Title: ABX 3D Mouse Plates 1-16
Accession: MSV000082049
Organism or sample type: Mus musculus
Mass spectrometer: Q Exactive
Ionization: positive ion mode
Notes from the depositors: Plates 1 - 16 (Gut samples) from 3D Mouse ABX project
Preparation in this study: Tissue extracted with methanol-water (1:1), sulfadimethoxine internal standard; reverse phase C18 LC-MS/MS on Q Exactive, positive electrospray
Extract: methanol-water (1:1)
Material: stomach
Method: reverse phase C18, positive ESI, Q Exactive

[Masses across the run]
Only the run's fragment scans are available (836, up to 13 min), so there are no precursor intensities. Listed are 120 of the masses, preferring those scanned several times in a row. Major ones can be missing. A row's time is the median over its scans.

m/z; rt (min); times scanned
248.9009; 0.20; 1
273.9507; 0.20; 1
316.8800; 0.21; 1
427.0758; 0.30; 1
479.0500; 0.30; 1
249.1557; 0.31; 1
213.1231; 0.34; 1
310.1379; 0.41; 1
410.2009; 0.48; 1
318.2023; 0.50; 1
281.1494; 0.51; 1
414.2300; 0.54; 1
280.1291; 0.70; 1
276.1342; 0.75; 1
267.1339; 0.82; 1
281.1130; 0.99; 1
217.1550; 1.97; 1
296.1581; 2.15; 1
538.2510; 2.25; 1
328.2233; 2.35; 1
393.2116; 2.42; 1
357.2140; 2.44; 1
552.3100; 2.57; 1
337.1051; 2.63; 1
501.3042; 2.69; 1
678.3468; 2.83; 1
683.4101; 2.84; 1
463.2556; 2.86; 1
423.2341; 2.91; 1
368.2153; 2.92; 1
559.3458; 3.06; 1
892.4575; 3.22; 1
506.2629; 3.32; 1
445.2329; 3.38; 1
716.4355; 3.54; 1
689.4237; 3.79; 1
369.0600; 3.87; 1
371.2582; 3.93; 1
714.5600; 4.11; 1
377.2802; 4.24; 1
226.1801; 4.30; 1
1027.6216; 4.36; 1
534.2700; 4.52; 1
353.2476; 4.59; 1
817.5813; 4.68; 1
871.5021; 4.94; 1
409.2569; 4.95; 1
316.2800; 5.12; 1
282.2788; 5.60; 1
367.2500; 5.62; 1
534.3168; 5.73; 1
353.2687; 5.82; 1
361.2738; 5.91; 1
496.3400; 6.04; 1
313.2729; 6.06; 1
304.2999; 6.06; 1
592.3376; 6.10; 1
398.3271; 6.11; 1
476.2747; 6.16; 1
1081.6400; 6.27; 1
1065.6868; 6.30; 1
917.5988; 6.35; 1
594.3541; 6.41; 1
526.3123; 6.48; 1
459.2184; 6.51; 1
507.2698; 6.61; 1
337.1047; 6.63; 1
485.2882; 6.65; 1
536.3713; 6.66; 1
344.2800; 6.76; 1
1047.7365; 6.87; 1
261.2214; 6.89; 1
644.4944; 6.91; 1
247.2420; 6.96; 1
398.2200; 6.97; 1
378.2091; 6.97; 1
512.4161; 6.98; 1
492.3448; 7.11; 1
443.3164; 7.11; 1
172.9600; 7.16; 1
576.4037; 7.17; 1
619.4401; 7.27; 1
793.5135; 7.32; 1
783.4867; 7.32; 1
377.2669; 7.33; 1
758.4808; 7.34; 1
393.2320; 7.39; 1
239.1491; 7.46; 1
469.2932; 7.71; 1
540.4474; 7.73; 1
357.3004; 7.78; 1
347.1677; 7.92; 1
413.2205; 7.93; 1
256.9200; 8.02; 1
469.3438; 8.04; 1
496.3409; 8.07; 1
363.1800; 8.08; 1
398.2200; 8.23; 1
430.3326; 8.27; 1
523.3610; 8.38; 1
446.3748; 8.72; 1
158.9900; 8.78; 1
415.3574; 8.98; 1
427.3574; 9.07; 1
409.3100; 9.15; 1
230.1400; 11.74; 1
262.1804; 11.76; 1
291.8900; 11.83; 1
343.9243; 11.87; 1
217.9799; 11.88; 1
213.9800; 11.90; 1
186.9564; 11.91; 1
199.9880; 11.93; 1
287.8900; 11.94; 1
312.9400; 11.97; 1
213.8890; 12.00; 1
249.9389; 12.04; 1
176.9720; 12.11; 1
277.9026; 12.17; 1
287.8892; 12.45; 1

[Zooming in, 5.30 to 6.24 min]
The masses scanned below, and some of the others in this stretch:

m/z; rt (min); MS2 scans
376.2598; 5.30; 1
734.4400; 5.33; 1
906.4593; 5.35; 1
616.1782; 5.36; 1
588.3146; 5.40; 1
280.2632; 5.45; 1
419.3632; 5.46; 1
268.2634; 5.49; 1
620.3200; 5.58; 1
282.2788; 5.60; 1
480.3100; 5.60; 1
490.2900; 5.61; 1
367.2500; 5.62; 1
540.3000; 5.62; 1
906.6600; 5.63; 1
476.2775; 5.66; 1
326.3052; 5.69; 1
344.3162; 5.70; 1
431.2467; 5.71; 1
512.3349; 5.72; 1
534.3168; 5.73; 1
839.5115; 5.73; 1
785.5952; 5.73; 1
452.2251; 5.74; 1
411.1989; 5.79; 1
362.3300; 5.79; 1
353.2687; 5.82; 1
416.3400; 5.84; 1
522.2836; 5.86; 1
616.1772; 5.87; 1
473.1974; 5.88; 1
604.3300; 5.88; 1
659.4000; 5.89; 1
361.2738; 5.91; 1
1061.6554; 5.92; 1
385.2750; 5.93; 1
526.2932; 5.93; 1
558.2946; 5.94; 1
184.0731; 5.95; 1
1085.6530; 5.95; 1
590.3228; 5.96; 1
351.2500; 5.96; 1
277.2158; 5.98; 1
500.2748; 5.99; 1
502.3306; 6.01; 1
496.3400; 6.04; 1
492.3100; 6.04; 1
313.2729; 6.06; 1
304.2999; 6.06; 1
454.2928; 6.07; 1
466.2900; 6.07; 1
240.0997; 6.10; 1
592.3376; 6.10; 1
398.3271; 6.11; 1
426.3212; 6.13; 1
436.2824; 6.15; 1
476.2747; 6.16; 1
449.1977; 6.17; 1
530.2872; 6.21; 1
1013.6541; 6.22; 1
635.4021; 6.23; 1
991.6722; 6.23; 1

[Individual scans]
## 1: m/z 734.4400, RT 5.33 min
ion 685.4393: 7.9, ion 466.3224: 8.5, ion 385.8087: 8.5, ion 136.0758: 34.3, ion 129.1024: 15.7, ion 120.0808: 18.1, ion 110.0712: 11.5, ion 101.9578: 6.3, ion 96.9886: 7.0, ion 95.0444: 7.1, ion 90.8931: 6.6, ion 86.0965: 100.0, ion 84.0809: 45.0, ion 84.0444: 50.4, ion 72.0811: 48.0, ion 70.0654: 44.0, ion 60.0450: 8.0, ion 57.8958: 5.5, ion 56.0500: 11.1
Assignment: By mass alone: 136.0758 C8H10NO+, 129.1024 C6H13N2O+, 120.0808 C8H10N+, 110.0712 C5H8N3+, 86.0965 C5H12N+, 84.0809 C5H10N+, 84.0444 C4H6NO+, 72.0811 C4H10N+, 70.0654 C4H8N+, 60.0450 C2H6NO+, 56.0500 C3H6N+. Often a marker: 136.0758 (tyrosine immonium), 120.0808 (phenylalanine immonium), 86.0965 (leucine or isoleucine immonium); isomers are possible.

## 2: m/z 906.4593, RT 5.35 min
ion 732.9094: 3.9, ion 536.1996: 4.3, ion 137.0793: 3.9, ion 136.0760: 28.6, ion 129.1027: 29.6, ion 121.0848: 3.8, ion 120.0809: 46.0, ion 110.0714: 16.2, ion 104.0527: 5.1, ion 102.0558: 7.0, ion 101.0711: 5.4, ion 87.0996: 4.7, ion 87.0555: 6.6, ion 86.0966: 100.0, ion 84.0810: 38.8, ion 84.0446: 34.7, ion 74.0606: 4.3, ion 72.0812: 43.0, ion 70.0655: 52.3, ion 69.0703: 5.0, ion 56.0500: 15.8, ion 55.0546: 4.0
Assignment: By mass alone: 136.0760 C8H10NO+, 129.1027 C6H13N2O+, 120.0809 C8H10N+, 110.0714 C5H8N3+, 102.0558 C4H8NO2+, 101.0711 C4H9N2O+, 87.0555 C3H7N2O+, 86.0966 C5H12N+, 84.0810 C5H10N+, 84.0446 C4H6NO+, 72.0812 C4H10N+, 70.0655 C4H8N+, 56.0500 C3H6N+. Often a marker: 136.0760 (tyrosine immonium), 120.0809 (phenylalanine immonium), 110.0714 (histidine immonium); isomers are possible.

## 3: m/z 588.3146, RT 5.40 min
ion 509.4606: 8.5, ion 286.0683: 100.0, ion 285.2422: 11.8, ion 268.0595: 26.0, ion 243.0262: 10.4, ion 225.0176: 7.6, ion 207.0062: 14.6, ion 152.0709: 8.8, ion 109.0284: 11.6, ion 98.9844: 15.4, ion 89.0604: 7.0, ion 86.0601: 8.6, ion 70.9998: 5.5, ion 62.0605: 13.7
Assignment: C25H51NO12P+; most likely C25H50NO12P as [M+H]+. No structure assigned.
Annotated peaks:
  62.0605: C2H8NO+
  86.0601: C4H8NO+
  89.0604: C4H9O2+
  98.9844: H4O4P+
  109.0284: C6H5O2+
  152.0709: C8H10NO2+
  207.0062: C6H8O6P+
  243.0262: C6H12O8P+
  268.0595: C8H15NO7P+
  285.2422: C17H33O3+
  286.0683: C8H17NO8P+

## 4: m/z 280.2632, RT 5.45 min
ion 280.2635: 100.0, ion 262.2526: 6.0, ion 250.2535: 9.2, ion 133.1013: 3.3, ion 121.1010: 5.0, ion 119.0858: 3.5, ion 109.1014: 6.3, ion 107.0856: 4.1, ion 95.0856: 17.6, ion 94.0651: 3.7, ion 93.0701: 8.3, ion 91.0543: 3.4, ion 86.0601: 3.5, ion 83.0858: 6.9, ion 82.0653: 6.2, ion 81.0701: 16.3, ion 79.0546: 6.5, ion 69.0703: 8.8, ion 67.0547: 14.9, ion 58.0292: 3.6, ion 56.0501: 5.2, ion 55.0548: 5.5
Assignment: The ion is C18H34NO+.
Annotated peaks:
  55.0548: C4H7+
  56.0501: C3H6N+
  58.0292: C2H4NO+
  67.0547: C5H7+
  69.0703: C5H9+
  79.0546: C6H7+
  81.0701: C6H9+
  82.0653: C5H8N+
  83.0858: C6H11+
  86.0601: C4H8NO+
  91.0543: C7H7+
  93.0701: C7H9+
  94.0651: C6H8N+
  95.0856: C7H11+
  107.0856: C8H11+
  109.1014: C8H13+
  119.0858: C9H11+
  121.1010: C9H13+
  133.1013: C10H13+
  250.2535: C17H32N+ loss of CH2O
  262.2526: C18H32N+ loss of H2O
  280.2635: C18H34NO+ (precursor)

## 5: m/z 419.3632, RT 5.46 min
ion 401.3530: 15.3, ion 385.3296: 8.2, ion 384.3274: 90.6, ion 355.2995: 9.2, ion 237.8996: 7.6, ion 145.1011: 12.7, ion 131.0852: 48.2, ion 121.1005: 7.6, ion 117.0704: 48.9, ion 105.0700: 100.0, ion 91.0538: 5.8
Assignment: The ion is C26H47N2O2+.
Annotated peaks:
  91.0538: C7H7+
  105.0700: C8H9+
  117.0704: C9H9+
  121.1005: C9H13+
  131.0852: C10H11+
  145.1011: C11H13+
  355.2995: C25H39O+
  384.3274: C26H42NO+ loss of H2O + NH3
  401.3530: C26H45N2O+ loss of H2O

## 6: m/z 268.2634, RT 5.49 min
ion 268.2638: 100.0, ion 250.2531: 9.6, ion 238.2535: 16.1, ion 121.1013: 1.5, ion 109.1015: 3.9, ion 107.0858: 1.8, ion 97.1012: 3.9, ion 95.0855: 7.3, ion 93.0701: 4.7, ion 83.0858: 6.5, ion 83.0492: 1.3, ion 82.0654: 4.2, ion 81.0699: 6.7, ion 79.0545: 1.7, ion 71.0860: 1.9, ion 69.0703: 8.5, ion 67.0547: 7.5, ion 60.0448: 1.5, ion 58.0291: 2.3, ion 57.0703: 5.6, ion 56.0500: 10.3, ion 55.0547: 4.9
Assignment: The ion is C17H34NO+.
Annotated peaks:
  55.0547: C4H7+
  56.0500: C3H6N+
  57.0703: C4H9+
  58.0291: C2H4NO+
  60.0448: C2H6NO+
  67.0547: C5H7+
  69.0703: C5H9+
  71.0860: C5H11+
  79.0545: C6H7+
  81.0699: C6H9+
  82.0654: C5H8N+
  83.0492: C5H7O+
  83.0858: C6H11+
  93.0701: C7H9+
  95.0855: C7H11+
  97.1012: C7H13+
  107.0858: C8H11+
  109.1015: C8H13+
  121.1013: C9H13+
  238.2535: C16H32N+ loss of CH2O
  250.2531: C17H32N+ loss of H2O
  268.2638: C17H34NO+ (precursor)

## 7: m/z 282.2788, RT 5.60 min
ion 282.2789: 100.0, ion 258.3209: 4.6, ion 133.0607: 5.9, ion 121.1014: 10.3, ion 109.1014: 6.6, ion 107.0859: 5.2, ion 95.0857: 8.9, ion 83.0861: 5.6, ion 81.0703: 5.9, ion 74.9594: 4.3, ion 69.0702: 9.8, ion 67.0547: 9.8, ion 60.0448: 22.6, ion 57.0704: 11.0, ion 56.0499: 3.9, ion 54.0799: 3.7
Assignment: The ion is C18H36NO+.
Annotated peaks:
  56.0499: C3H6N+
  57.0704: C4H9+
  60.0448: C2H6NO+
  67.0547: C5H7+
  69.0702: C5H9+
  81.0703: C6H9+
  83.0861: C6H11+
  95.0857: C7H11+
  107.0859: C8H11+
  109.1014: C8H13+
  121.1014: C9H13+
  282.2789: C18H36NO+ (precursor)

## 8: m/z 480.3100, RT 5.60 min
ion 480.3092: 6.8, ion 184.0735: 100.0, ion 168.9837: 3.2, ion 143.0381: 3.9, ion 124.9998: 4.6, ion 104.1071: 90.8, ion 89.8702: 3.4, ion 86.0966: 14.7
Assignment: LPC 15:1, C23H46NO7P, [M+H]+; lysophosphatidylcholine by its class-specific fragments. The chain is known only by its carbons and double bonds.
Annotated peaks:
  86.0966: C5H12N+
  104.1071: C5H14NO+
  124.9998: C2H6O4P+
  184.0735: C5H15NO4P+
  480.3092: C23H47NO7P+ (precursor)

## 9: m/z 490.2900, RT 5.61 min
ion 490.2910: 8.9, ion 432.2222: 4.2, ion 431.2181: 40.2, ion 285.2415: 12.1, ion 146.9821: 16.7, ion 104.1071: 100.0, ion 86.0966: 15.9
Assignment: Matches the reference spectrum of LPC 14:0: C22H46NO7P, ion [M+Na]+. Branching and the place of the chain on the backbone are not determined.
Annotated peaks:
  86.0966: C5H12N+
  104.1071: C5H14NO+
  146.9821: C2H5NaO4P+
  431.2181: C19H37NaO7P+ loss of C3H9N
  490.2910: C22H46NNaO7P+ (precursor)

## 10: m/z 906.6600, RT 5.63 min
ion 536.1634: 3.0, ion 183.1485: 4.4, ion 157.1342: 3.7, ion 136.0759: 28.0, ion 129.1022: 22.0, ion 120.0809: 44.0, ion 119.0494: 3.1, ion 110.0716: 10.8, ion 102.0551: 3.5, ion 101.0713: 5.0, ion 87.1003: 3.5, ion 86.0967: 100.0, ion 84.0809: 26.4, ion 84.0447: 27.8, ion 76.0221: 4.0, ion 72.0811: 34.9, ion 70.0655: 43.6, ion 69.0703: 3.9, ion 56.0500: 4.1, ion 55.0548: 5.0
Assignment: By mass alone: 136.0759 C8H10NO+, 129.1022 C6H13N2O+, 120.0809 C8H10N+, 110.0716 C5H8N3+, 101.0713 C4H9N2O+, 86.0967 C5H12N+, 84.0809 C5H10N+, 84.0447 C4H6NO+, 72.0811 C4H10N+, 70.0655 C4H8N+, 55.0548 C4H7+. Often a marker: 136.0759 (tyrosine immonium), 120.0809 (phenylalanine immonium), 86.0967 (leucine or isoleucine immonium); isomers are possible.

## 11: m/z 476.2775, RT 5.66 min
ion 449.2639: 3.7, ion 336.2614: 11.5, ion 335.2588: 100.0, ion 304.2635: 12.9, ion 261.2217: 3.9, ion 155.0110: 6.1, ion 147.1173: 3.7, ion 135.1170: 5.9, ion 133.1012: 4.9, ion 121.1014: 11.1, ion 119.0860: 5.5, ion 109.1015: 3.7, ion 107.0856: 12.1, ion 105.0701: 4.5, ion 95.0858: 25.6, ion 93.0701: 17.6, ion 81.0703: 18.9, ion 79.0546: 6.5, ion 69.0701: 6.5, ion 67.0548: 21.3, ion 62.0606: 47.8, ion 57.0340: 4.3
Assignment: LPE 18:3, C23H42NO7P, [M+H]+; lysophosphatidylethanolamine by its class-specific fragments.
Annotated peaks:
  57.0340: C3H5O+
  62.0606: C2H8NO+
  67.0548: C5H7+
  69.0701: C5H9+
  79.0546: C6H7+
  81.0703: C6H9+
  93.0701: C7H9+
  95.0858: C7H11+
  105.0701: C8H9+
  107.0856: C8H11+
  119.0860: C9H11+
  121.1014: C9H13+
  133.1012: C10H13+
  135.1170: C10H15+
  155.0110: C3H8O5P+
  304.2635: C20H34NO+
  335.2588: C21H35O3+

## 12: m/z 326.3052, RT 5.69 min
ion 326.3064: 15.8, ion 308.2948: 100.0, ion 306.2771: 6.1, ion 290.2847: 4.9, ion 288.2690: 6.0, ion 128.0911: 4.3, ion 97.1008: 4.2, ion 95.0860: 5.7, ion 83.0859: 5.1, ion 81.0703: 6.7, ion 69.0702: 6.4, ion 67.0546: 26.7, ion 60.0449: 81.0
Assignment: C20H40NO2+; most likely C20H39NO2 as [M+H]+. No structure assigned.
Annotated peaks:
  60.0449: C2H6NO+
  67.0546: C5H7+
  69.0702: C5H9+
  81.0703: C6H9+
  83.0859: C6H11+
  95.0860: C7H11+
  97.1008: C7H13+
  290.2847: C20H36N+ loss of 2 H2O
  308.2948: C20H38NO+ loss of H2O
  326.3064: C20H40NO2+ (precursor)

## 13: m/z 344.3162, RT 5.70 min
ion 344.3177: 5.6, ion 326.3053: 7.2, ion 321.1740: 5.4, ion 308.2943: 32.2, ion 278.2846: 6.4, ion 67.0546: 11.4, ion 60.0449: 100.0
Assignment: C20H42NO3+; most likely C20H41NO3 as [M+H]+. No structure assigned.
Annotated peaks:
  60.0449: C2H6NO+
  67.0546: C5H7+
  278.2846: C19H36N+
  308.2943: C20H38NO+ loss of 2 H2O
  326.3053: C20H40NO2+ loss of H2O
  344.3177: C20H42NO3+ (precursor)

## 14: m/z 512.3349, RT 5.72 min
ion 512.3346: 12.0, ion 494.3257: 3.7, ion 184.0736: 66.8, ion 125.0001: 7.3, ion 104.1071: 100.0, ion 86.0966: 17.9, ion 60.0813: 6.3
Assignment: Tentatively the lipid LPC 16:0;O (C24H50NO8P, [M+H]+).
Annotated peaks:
  60.0813: C3H10N+
  86.0966: C5H12N+
  104.1071: C5H14NO+
  125.0001: C2H6O4P+
  184.0736: C5H15NO4P+
  512.3346: C24H51NO8P+ (precursor)

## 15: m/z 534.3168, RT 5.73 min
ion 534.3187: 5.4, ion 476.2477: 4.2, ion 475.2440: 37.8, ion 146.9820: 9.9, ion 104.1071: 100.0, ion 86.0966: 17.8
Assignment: Elutes with scan 14, and together they fit one molecule, C24H50NO8P, as [M+H]+ there and [M+Na]+ here. Tentatively the lipid LPC 16:0;O (C24H50NO8P, [M+Na]+).
Annotated peaks:
  86.0966: C5H12N+
  104.1071: C5H14NO+
  146.9820: C2H5NaO4P+
  475.2440: C21H41NaO8P+ loss of C3H9N
  534.3187: C24H50NNaO8P+ (precursor)

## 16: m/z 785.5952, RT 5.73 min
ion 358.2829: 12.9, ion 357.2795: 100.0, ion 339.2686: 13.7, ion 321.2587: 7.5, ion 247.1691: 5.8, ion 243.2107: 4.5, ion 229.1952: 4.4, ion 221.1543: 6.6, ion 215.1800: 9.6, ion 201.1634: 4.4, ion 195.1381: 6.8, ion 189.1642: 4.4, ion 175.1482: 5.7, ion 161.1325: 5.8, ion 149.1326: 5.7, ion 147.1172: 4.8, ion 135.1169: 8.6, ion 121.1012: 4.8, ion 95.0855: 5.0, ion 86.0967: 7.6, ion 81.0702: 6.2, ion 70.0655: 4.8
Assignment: The ion is C48H81O8+. Likely class: Steroids and steroid derivatives.
Annotated peaks:
  81.0702: C6H9+
  95.0855: C7H11+
  121.1012: C9H13+
  135.1169: C10H15+
  147.1172: C11H15+
  149.1326: C11H17+
  161.1325: C12H17+
  175.1482: C13H19+
  189.1642: C14H21+
  195.1381: C12H19O2+
  201.1634: C15H21+
  215.1800: C16H23+
  221.1543: C14H21O2+
  229.1952: C17H25+
  243.2107: C18H27+
  247.1691: C16H23O2+
  321.2587: C24H33+
  339.2686: C24H35O+
  357.2795: C24H37O2+

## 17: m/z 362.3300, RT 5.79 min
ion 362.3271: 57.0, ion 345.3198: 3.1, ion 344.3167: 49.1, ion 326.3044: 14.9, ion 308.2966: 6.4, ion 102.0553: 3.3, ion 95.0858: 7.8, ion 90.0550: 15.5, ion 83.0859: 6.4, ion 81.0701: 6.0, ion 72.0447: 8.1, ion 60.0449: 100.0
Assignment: By mass alone: 95.0858 C7H11+, 90.0550 C3H8NO2+, 83.0859 C6H11+, 81.0701 C6H9+, 72.0447 C3H6NO+, 60.0449 C2H6NO+.

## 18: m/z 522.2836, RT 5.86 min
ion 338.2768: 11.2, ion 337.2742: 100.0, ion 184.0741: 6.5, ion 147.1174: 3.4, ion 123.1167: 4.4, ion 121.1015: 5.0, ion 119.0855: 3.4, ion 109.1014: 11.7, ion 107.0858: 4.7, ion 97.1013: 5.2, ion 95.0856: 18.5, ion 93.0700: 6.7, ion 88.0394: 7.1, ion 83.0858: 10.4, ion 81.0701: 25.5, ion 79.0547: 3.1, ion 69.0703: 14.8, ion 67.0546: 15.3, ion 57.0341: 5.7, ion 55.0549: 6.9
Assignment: The ion is C24H45NO9P+.
Annotated peaks:
  55.0549: C4H7+
  57.0341: C3H5O+
  67.0546: C5H7+
  69.0703: C5H9+
  81.0701: C6H9+
  83.0858: C6H11+
  88.0394: C3H6NO2+
  93.0700: C7H9+
  95.0856: C7H11+
  97.1013: C7H13+
  107.0858: C8H11+
  109.1014: C8H13+
  121.1015: C9H13+
  123.1167: C9H15+
  184.0741: C5H15NO4P+
  337.2742: C21H37O3+

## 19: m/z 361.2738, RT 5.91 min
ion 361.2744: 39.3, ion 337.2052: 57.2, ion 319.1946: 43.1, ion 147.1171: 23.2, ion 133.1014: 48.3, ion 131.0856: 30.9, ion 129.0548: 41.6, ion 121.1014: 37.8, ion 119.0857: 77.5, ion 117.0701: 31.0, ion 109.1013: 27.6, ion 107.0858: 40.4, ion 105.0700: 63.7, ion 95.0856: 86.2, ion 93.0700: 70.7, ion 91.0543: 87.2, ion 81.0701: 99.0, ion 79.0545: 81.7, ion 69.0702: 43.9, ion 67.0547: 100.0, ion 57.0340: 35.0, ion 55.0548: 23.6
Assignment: The ion is C23H37O3+.
Annotated peaks:
  55.0548: C4H7+
  57.0340: C3H5O+
  67.0547: C5H7+
  69.0702: C5H9+
  79.0545: C6H7+
  81.0701: C6H9+
  91.0543: C7H7+
  93.0700: C7H9+
  95.0856: C7H11+
  105.0700: C8H9+
  107.0858: C8H11+
  109.1013: C8H13+
  117.0701: C9H9+
  119.0857: C9H11+
  121.1014: C9H13+
  129.0548: C6H9O3+
  131.0856: C10H11+
  133.1014: C10H13+
  147.1171: C11H15+
  361.2744: C23H37O3+ (precursor)

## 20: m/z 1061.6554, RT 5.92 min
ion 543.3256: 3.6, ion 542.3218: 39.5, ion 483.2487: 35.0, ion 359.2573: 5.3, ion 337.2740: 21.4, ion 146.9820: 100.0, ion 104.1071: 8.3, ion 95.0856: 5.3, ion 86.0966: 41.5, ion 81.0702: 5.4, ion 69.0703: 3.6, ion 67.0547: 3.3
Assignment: The ion is C52H100N2NaO14P2+. Likely class: Glycerophospholipids.
Annotated peaks:
  81.0702: C6H9+
  86.0966: C5H12N+
  95.0856: C7H11+
  104.1071: C5H14NO+
  146.9820: C2H5NaO4P+

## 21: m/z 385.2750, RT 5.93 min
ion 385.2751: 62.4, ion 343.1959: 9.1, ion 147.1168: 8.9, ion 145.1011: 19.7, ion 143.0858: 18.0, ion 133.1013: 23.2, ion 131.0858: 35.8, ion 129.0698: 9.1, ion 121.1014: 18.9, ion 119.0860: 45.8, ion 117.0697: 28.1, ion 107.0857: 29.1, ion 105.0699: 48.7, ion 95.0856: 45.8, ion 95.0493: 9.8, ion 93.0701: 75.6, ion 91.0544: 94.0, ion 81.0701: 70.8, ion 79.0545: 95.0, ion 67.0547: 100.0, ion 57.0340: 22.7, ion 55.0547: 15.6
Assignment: The ion is C25H37O3+.
Annotated peaks:
  55.0547: C4H7+
  57.0340: C3H5O+
  67.0547: C5H7+
  79.0545: C6H7+
  81.0701: C6H9+
  91.0544: C7H7+
  93.0701: C7H9+
  95.0493: C6H7O+
  95.0856: C7H11+
  105.0699: C8H9+
  107.0857: C8H11+
  117.0697: C9H9+
  119.0860: C9H11+
  121.1014: C9H13+
  129.0698: C10H9+
  131.0858: C10H11+
  133.1013: C10H13+
  143.0858: C11H11+
  145.1011: C11H13+
  147.1168: C11H15+
  385.2751: C25H37O3+ (precursor)

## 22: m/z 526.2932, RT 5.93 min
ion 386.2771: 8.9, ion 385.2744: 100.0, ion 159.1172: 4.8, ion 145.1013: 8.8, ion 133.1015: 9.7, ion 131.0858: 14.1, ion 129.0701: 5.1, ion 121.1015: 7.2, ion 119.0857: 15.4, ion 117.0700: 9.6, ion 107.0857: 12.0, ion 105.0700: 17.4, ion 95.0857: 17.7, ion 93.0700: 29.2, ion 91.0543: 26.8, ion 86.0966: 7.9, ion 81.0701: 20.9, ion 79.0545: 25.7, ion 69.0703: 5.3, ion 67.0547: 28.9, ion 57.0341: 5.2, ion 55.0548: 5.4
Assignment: Level 3: LPE 22:6 | C27H44NO7P | [M+H]+.
Annotated peaks:
  55.0548: C4H7+
  57.0341: C3H5O+
  67.0547: C5H7+
  69.0703: C5H9+
  79.0545: C6H7+
  81.0701: C6H9+
  91.0543: C7H7+
  93.0700: C7H9+
  95.0857: C7H11+
  105.0700: C8H9+
  107.0857: C8H11+
  117.0700: C9H9+
  119.0857: C9H11+
  121.1015: C9H13+
  129.0701: C10H9+
  131.0858: C10H11+
  133.1015: C10H13+
  145.1013: C11H13+
  159.1172: C12H15+
  385.2744: C25H37O3+

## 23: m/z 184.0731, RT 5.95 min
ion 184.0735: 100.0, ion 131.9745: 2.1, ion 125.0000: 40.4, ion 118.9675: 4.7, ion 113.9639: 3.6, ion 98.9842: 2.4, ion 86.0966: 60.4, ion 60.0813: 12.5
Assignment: The ion is C5H15NO4P+.
Annotated peaks:
  60.0813: C3H10N+
  86.0966: C5H12N+ loss of H3PO4
  125.0000: C2H6O4P+ loss of C3H9N
  184.0735: C5H15NO4P+ (precursor)

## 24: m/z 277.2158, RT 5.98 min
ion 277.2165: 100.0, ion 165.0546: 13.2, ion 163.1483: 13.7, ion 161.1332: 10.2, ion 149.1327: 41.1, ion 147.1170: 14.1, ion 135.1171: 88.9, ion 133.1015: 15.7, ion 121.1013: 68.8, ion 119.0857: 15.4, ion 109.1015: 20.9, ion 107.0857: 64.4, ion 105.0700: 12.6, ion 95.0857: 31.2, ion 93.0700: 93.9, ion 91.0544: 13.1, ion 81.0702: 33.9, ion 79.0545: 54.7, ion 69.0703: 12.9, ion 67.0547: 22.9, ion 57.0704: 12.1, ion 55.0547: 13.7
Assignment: The ion is C18H29O2+.
Annotated peaks:
  55.0547: C4H7+
  57.0704: C4H9+
  67.0547: C5H7+
  69.0703: C5H9+
  79.0545: C6H7+
  81.0702: C6H9+
  91.0544: C7H7+
  93.0700: C7H9+
  95.0857: C7H11+
  105.0700: C8H9+
  107.0857: C8H11+
  109.1015: C8H13+
  119.0857: C9H11+
  121.1013: C9H13+
  133.1015: C10H13+
  135.1171: C10H15+
  147.1170: C11H15+
  149.1327: C11H17+
  161.1332: C12H17+
  163.1483: C12H19+
  277.2165: C18H29O2+ (precursor)

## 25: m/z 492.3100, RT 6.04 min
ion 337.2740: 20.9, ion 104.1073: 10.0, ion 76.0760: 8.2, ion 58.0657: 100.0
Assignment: C24H47NO7P+; most likely C24H46NO7P as [M+H]+. No structure assigned. Likely class: Glycerophospholipids.
Structure candidates for C24H46NO7P [M+H]+, most likely first:
  CCCCCC=CCC=CCCCCCCCC(=O)OCC(O)COP(=O)(O)OCCNC (in silico), p=16%
  CCCCCC=CCC=CCCCCCCCC(=O)OC(CO)COP(=O)(O)OCCNC (in silico), p=6%
  not listed, p=78%
Annotated peaks:
  58.0657: C3H8N+
  76.0760: C3H10NO+
  104.1073: C5H14NO+
  337.2740: C21H37O3+

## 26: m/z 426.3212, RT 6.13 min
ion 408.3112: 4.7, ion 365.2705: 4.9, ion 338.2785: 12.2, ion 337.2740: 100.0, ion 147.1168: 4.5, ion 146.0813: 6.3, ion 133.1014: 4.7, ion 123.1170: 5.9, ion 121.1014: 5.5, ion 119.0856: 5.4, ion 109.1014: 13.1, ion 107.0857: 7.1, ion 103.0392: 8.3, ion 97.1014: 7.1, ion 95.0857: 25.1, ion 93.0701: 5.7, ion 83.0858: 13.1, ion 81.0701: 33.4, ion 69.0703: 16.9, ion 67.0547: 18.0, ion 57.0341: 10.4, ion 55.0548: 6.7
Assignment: The ion is C24H44NO5+.
Annotated peaks:
  55.0548: C4H7+
  57.0341: C3H5O+
  67.0547: C5H7+
  69.0703: C5H9+
  81.0701: C6H9+
  83.0858: C6H11+
  93.0701: C7H9+
  95.0857: C7H11+
  97.1014: C7H13+
  103.0392: C4H7O3+
  107.0857: C8H11+
  109.1014: C8H13+
  119.0856: C9H11+
  121.1014: C9H13+
  123.1170: C9H15+
  133.1014: C10H13+
  146.0813: C6H12NO3+
  147.1168: C11H15+
  337.2740: C21H37O3+ loss of C3H7NO2
  365.2705: C22H37O4+ loss of C2H7NO
  408.3112: C24H42NO4+ loss of H2O

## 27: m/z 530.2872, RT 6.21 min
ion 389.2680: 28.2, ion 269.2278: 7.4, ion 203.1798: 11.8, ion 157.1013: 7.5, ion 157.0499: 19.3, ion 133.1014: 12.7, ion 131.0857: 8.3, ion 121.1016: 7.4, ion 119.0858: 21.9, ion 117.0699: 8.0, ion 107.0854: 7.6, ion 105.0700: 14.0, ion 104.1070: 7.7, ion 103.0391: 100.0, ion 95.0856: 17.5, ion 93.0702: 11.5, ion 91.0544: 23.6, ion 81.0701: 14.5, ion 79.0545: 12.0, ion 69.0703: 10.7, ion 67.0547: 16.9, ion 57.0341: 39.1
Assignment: The ion is C26H45NO8P+. Likely class: Glycerophospholipids.
Annotated peaks:
  57.0341: C3H5O+
  67.0547: C5H7+
  69.0703: C5H9+
  79.0545: C6H7+
  81.0701: C6H9+
  91.0544: C7H7+
  93.0702: C7H9+
  95.0856: C7H11+
  103.0391: C4H7O3+
  104.1070: C5H14NO+
  105.0700: C8H9+
  107.0854: C8H11+
  117.0699: C9H9+
  119.0858: C9H11+
  121.1016: C9H13+
  131.0857: C10H11+
  133.1014: C10H13+
  157.0499: C7H9O4+
  157.1013: C12H13+
  203.1798: C15H23+
  269.2278: C20H29+
  389.2680: C24H37O4+

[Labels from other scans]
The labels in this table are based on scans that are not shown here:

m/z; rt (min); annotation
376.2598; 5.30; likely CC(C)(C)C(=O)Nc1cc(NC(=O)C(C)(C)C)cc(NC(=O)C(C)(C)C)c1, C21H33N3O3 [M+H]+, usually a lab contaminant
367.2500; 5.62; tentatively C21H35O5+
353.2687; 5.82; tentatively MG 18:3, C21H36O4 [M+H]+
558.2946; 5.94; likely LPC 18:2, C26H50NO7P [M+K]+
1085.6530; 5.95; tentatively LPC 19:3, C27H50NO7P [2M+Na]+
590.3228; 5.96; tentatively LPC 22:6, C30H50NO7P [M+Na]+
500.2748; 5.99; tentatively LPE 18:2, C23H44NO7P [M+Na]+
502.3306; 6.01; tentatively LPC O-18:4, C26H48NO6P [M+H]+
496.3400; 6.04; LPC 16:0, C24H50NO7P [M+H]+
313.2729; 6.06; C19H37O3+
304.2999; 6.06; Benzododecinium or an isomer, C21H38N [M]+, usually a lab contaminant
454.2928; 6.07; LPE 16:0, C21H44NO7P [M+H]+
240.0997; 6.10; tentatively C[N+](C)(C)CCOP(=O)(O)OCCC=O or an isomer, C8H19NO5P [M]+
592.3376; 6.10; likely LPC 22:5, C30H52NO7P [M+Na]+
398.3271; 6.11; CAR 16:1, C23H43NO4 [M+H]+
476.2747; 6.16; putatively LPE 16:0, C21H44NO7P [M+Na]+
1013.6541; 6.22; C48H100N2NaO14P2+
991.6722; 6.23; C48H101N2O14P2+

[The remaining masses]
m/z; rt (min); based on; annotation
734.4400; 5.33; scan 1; unknown
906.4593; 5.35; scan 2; unknown
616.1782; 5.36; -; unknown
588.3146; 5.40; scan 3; probably C25H50NO12P [M+H]+
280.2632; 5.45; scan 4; C18H34NO+
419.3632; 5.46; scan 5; C26H47N2O2+
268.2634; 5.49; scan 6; C17H34NO+
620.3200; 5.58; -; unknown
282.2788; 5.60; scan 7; C18H36NO+
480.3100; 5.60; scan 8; LPC 15:1, C23H46NO7P [M+H]+
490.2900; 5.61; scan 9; putatively LPC 14:0, C22H46NO7P [M+Na]+
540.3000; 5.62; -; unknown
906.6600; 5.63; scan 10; unknown
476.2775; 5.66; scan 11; LPE 18:3, C23H42NO7P [M+H]+
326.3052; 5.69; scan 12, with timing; probably [M+H-H2O]+ of the molecule that gives 344.3162 (C20H41NO3)
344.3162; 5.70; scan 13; probably C20H41NO3 [M+H]+
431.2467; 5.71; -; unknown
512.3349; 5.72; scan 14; tentatively LPC 16:0;O, C24H50NO8P [M+H]+
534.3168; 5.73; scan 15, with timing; probably [M+Na]+ of the molecule that gives 512.3349 (tentatively LPC 16:0;O)
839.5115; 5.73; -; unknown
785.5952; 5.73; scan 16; C48H81O8+
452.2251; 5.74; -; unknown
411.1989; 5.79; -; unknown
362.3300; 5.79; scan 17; unknown
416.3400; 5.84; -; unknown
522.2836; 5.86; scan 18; C24H45NO9P+
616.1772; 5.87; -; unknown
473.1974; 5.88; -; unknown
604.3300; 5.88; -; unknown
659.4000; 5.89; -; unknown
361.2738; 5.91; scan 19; C23H37O3+
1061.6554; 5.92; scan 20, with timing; probably [2M+Na]+ of the molecule that gives 558.2946 (likely LPC 18:2)
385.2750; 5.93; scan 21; C25H37O3+
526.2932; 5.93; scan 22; LPE 22:6, C27H44NO7P [M+H]+
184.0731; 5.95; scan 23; C5H15NO4P+
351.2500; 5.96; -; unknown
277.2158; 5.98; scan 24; C18H29O2+
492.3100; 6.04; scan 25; probably C24H46NO7P [M+H]+
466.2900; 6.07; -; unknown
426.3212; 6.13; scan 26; C24H44NO5+
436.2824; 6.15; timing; probably [M+K]+ of the molecule that gives 398.3271 (CAR 16:1)
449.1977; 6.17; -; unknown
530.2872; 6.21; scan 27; C26H45NO8P+
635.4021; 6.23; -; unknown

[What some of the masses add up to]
- At 5.70 min, 2 masses probably come from one molecule, C20H41NO3: 344.3162 [M+H]+ and 326.3052 [M+H-H2O]+.
- At 5.72 min, 2 masses probably come from one molecule, tentatively LPC 16:0;O (C24H50NO8P): 512.3349 [M+H]+ and 534.3168 [M+Na]+.
- At 5.94 min, 2 masses probably come from one molecule, likely LPC 18:2 (C26H50NO7P): 558.2946 [M+K]+ and 1061.6554 [2M+Na]+.
- At 6.11 min, 2 masses probably come from one molecule, CAR 16:1 (C23H43NO4): 398.3271 [M+H]+ and 436.2824 [M+K]+.